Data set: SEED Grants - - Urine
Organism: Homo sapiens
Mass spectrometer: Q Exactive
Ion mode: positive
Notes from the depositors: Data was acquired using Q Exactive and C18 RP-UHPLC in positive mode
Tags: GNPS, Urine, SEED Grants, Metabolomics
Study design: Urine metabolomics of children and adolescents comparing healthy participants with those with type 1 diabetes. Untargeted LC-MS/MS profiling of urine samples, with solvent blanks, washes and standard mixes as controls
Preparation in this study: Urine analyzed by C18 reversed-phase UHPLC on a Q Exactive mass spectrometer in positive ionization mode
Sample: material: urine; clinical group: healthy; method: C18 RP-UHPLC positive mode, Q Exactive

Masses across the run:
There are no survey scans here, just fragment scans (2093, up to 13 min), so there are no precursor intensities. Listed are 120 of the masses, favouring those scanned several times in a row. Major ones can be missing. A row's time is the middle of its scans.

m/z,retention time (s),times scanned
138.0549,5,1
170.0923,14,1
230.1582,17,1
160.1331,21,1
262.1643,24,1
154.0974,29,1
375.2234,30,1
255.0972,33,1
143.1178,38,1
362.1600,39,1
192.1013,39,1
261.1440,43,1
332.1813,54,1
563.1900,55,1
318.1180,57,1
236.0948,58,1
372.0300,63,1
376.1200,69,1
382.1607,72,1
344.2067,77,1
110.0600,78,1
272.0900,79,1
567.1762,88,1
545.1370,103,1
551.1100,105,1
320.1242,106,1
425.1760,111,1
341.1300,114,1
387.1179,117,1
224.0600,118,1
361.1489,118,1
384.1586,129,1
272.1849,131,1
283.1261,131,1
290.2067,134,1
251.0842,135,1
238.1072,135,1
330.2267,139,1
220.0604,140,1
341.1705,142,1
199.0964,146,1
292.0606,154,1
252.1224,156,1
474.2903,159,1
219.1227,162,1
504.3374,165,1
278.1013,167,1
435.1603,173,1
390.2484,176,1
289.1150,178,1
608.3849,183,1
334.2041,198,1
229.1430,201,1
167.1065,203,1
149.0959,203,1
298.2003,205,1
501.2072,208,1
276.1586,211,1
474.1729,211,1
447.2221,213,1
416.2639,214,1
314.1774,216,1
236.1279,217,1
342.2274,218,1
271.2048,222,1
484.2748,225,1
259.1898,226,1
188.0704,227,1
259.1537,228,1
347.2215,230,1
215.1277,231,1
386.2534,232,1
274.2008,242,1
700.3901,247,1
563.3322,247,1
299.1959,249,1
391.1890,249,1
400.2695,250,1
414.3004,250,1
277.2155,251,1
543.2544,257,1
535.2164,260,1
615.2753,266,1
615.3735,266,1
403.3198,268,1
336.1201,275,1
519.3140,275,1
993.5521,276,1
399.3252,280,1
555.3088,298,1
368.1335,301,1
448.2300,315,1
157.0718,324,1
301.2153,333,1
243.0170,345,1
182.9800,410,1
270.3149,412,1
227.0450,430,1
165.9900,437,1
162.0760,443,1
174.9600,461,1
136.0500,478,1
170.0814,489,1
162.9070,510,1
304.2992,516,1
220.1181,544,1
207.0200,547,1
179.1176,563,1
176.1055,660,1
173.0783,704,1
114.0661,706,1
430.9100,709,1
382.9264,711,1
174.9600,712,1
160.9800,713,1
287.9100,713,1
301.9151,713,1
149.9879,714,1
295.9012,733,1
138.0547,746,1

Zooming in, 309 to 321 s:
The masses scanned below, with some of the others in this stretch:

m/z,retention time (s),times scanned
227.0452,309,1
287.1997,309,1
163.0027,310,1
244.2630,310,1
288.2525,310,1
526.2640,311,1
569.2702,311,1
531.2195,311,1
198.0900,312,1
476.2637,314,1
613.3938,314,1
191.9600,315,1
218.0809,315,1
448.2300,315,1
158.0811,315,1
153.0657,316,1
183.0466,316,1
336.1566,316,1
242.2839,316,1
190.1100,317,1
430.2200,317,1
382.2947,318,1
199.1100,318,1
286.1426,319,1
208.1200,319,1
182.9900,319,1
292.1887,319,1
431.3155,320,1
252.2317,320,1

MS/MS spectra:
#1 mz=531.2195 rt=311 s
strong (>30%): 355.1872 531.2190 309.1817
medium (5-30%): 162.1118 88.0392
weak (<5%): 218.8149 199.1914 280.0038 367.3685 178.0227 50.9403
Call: Composition C26H36NaO10+; not identified further. (p = 0.95).
Peaks:
- 309.1817 C19H26NaO2+
- 355.1872 C20H28NaO4+ (C6H8O6 lost)
- 531.2190 precursor

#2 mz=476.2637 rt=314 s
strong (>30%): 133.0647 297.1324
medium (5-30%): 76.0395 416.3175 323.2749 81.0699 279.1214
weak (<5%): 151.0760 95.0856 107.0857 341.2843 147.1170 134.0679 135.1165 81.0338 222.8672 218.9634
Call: Best ion formula, uncertain: C26H38NO7+. (p = 0.52).
Peaks:
- 81.0699 C6H9+
- 133.0647 C9H9O+
- 279.1214 C15H19O5+ (C11H19NO2 lost)
- 297.1324 C15H21O6+ (C11H17NO lost)
- 323.2749 C24H35+ (C2H3NO7 lost)

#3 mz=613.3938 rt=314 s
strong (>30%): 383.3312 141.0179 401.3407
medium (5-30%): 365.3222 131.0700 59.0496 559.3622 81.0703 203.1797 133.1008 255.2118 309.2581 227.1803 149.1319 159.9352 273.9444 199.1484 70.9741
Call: Tentatively cholestane-3,7,12,25-tetrol-3-glucuronide, CC(CCCC(C)(C)O)C1CCC2C3C(O)CC4CC(OC5OC(C(=O)O)C(O)C(O)C5O)CCC4(C)C3CC(O)C12C or a related isomer (C33H56O10, [M+H]+). (p = 0.62).
Peaks:
- 59.0496 C3H7O+
- 81.0703 C6H9+
- 131.0700 C6H11O3+
- 133.1008 C10H13+
- 141.0179 C6H5O4+
- 149.1319 C11H17+
- 199.1484 C15H19+
- 203.1797 C15H23+
- 227.1803 C17H23+
- 255.2118 C19H27+
- 309.2581 C23H33+
- 383.3312 C27H43O+
- 401.3407 C27H45O2+
- 559.3622 C33H51O7+ (3 H2O lost)

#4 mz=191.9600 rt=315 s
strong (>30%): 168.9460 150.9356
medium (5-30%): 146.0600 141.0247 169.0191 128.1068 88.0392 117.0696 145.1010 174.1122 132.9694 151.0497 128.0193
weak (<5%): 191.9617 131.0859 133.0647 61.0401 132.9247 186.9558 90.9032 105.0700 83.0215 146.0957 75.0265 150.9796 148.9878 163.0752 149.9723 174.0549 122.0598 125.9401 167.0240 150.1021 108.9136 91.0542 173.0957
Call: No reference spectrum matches. Formula: undetermined.

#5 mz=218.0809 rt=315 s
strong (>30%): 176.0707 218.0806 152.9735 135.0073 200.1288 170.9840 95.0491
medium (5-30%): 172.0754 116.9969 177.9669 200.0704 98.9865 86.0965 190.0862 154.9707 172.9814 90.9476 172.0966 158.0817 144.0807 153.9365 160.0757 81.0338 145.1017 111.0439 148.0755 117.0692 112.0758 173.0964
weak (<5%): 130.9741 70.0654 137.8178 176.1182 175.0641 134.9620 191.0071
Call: Best ion formula, uncertain: C12H12NO3+. This spectrum alone may not be enough to confirm it.

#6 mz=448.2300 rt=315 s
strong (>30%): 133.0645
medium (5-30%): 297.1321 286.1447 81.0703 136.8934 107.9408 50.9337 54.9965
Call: Best ion formula, uncertain: C24H34NO7+. This scan alone may not settle the call. (p = 0.74).
Peaks:
- 81.0703 C6H9+
- 133.0645 C9H9O+
- 286.1447 C17H20NO3+ (C7H14O4 lost)
- 297.1321 C15H21O6+ (C9H13NO lost)

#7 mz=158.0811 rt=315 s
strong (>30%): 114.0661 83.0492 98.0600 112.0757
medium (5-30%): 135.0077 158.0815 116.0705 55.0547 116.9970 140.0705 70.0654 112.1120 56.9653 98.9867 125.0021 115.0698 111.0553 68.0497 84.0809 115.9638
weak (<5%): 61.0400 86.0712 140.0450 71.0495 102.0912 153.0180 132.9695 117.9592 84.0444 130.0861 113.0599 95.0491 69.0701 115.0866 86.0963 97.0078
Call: Ion C7H12NO3+, likely [M+H]+ of C7H11NO3; structure open. (p = 0.89).
Peaks:
- 55.0547 C4H7+ (C3H5NO3 lost)
- 68.0497 C4H6N+ (C3H6O3 lost)
- 70.0654 C4H8N+ (C3H4O3 lost)
- 71.0495 C4H7O+ (C3H5NO2 lost)
- 83.0492 C5H7O+ (C2H5NO2 lost)
- 84.0809 C5H10N+ (C2H2O3 lost)
- 98.0600 C5H8NO+ (C2H4O2 lost)
- 102.0912 C5H12NO+ (C2O2 lost)
- 112.0757 C6H10NO+ (CH2O2 lost)
- 116.0705 C5H10NO2+ (C2H2O lost)
- 140.0705 C7H10NO2+ (H2O lost)
- 158.0815 precursor

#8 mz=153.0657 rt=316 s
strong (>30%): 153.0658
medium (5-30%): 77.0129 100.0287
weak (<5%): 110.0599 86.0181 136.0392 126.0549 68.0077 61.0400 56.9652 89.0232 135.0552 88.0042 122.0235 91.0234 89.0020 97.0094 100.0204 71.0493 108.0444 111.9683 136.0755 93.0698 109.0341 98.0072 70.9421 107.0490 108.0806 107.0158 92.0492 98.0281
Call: Likely N1-Methyl-2-pyridone-5-carboxamide, Cn1cc(C(N)=O)ccc1=O (C7H8N2O2, [M+H]+). (p = 0.86).
Peaks:
- 71.0493 C4H7O+ (C3H2N2O lost)
- 77.0129 C4HN2+ (C3H8O2 lost)
- 92.0492 C6H6N+ (CH3NO2 lost)
- 108.0444 C6H6NO+ (CH3NO lost)
- 110.0599 C6H8NO+ (HNCO lost)
- 122.0235 C6H4NO2+ (CH5N lost)
- 126.0549 C6H8NO2+ (HCN lost)
- 135.0552 C7H7N2O+ (H2O lost)
- 136.0392 C7H6NO2+ (NH3 lost)
- 153.0658 precursor
Structure candidates for C7H8N2O2 [M+H]+, most likely first:
- N1-Methyl-2-pyridone-5-carboxamide, Cn1cc(C(N)=O)ccc1=O (86%)
- something else (14%)

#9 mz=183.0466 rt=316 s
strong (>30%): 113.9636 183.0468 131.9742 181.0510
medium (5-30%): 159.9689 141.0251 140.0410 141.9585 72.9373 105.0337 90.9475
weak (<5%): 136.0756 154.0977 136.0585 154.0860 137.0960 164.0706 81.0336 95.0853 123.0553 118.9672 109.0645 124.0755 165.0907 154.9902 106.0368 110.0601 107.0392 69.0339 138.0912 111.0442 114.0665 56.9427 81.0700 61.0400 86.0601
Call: Reads as iron adduct ion (FeC8H15O+). (p = 0.73)

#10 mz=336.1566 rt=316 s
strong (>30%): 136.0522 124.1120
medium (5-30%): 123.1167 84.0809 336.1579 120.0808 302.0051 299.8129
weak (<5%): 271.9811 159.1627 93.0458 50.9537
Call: Best ion formula, uncertain: C15H27ClNO5+. (p = 0.50).
Peaks:
- 84.0809 C5H10N+
- 93.0458 C4H10Cl+
- 120.0808 C8H10N+
- 123.1167 C9H15+
- 124.1120 C8H14N+
- 136.0522 C5H11ClNO+
- 336.1579 precursor
Structure candidates for C15H26ClNO5 [M+H]+, most likely first:
- CC1(C)CC(OC(=O)CCC(=O)O)CC(C)(C)N1OCCCl (in silico) (15%)
- something else (85%)

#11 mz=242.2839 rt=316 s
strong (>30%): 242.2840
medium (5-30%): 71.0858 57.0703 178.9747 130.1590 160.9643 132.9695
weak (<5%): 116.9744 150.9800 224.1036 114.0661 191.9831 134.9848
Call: Composition C16H36N+; not identified further. (p = 0.94).
Peaks:
- 57.0703 C4H9+ (C12H27N lost)
- 71.0858 C5H11+ (C11H25N lost)
- 130.1590 C8H20N+ (C8H16 lost)
- 242.2840 precursor

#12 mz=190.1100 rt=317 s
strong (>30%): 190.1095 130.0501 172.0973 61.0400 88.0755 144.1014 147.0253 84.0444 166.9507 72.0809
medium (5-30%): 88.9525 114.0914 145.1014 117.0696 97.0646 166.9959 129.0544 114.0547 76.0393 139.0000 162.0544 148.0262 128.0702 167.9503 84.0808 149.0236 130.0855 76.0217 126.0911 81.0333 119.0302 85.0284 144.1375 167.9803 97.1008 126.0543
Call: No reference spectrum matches. Formula: undetermined. Small ions: 145.1014 C11H13+, 117.0696 C9H9+, 97.1008 C7H13+, 84.0808 C5H10N+, 72.0809 C4H10N+.

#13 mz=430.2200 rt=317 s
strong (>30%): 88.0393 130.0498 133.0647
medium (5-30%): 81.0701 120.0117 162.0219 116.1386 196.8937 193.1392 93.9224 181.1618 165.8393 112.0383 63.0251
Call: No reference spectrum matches. Formula: undetermined. Small ions: 130.0498 C5H8NO3+, 88.0393 C3H6NO2+, 81.0701 C6H9+.

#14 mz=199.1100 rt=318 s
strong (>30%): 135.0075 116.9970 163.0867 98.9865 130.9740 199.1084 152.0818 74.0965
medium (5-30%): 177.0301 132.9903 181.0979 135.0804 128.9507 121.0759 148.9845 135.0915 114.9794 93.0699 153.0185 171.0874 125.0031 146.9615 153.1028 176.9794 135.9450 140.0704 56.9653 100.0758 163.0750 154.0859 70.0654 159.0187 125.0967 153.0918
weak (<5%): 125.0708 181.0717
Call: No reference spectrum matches. Formula: undetermined. Small ions: 153.1028 C8H13N2O+, 135.0804 C9H11O+, 125.0967 C8H13O+, 93.0699 C7H9+, 74.0965 C4H12N+, 70.0654 C4H8N+.

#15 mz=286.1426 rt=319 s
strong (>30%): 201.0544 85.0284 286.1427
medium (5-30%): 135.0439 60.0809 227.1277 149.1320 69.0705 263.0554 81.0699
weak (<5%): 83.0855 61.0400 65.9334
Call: Best ion formula, uncertain: C17H20NO3+. (p = 0.73). Class: Benzodioxoles. This scan alone may not settle the call.
Peaks:
- 60.0809 C3H10N+
- 69.0705 C5H9+
- 81.0699 C6H9+
- 83.0855 C6H11+
- 85.0284 C4H5O2+
- 135.0439 C8H7O2+ (C9H13NO lost)
- 149.1320 C11H17+ (C6H3NO3 lost)
- 201.0544 C12H9O3+ (C5H11N lost)
- 286.1427 precursor

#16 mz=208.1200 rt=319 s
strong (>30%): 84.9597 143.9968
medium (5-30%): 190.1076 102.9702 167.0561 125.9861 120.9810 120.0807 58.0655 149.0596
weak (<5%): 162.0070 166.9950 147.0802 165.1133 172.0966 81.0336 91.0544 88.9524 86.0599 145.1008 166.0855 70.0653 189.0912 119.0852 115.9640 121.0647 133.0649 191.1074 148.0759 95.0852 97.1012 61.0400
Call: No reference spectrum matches. Formula: undetermined. Small ions: 58.0655 C3H8N+.

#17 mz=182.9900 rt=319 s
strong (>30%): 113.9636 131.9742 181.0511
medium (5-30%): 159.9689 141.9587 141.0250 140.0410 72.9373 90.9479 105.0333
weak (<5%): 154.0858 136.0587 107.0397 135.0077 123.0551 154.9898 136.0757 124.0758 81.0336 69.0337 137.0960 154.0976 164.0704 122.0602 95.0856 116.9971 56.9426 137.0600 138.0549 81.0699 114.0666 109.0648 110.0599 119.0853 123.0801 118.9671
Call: Reads as inorganic or metal-containing ion. (p = 0.80)

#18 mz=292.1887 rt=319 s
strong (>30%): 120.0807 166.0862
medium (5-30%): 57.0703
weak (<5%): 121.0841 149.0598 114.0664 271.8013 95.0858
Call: Likely Phe-C8:0, CCCCCCCC(=O)NC(Cc1ccccc1)C(=O)O (C17H25NO3, [M+H]+). (p = 0.72). Class: Carboxylic acids and derivatives.
Peaks:
- 57.0703 C4H9+
- 120.0807 C8H10N+ phenylalanine immonium
- 166.0862 C9H12NO2+ (C8H14O lost)
Structure candidates for C17H25NO3 [M+H]+, most likely first:
- Phe-C8:0, CCCCCCCC(=O)NC(Cc1ccccc1)C(=O)O (72%)
- something else (28%)

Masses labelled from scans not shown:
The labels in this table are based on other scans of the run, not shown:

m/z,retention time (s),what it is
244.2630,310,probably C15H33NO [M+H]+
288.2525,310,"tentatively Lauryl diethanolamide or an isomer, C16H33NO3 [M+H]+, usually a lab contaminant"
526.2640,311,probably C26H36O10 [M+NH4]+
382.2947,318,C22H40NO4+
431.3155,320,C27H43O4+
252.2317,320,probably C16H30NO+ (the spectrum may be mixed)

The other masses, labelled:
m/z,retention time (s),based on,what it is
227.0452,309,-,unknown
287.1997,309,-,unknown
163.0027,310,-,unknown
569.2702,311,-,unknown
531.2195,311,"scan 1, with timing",probably [M+Na]+ of the molecule that gives 526.2640 (C26H36O10)
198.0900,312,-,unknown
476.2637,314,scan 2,tentatively C26H38NO7+
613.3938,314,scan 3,"tentatively cholestane-3,7,12,25-tetrol-3-glucuronide or an isomer, C33H56O10 [M+H]+"
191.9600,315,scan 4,unknown
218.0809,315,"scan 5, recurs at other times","tentatively C12H12NO3+ (perhaps background, or a peak's tail)"
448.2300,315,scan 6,tentatively C24H34NO7+
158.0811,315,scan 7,probably C7H11NO3 [M+H]+
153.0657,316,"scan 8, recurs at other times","likely N1-Methyl-2-pyridone-5-carboxamide, C7H8N2O2 [M+H]+ (perhaps background, or a peak's tail)"
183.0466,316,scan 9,probably an iron adduct ion
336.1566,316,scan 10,tentatively C15H27ClNO5+
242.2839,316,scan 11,C16H36N+
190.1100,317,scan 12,unknown
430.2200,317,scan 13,unknown
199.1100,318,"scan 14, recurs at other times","unknown (perhaps background, or a peak's tail)"
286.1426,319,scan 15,tentatively C17H20NO3+
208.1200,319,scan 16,unknown
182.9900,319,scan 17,probably an inorganic or metal-containing ion
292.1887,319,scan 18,"likely Phe-C8:0, C17H25NO3 [M+H]+"

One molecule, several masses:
- At 311 s, 2 masses probably come from one molecule, C26H36O10: 526.2640 [M+NH4]+ and 531.2195 [M+Na]+.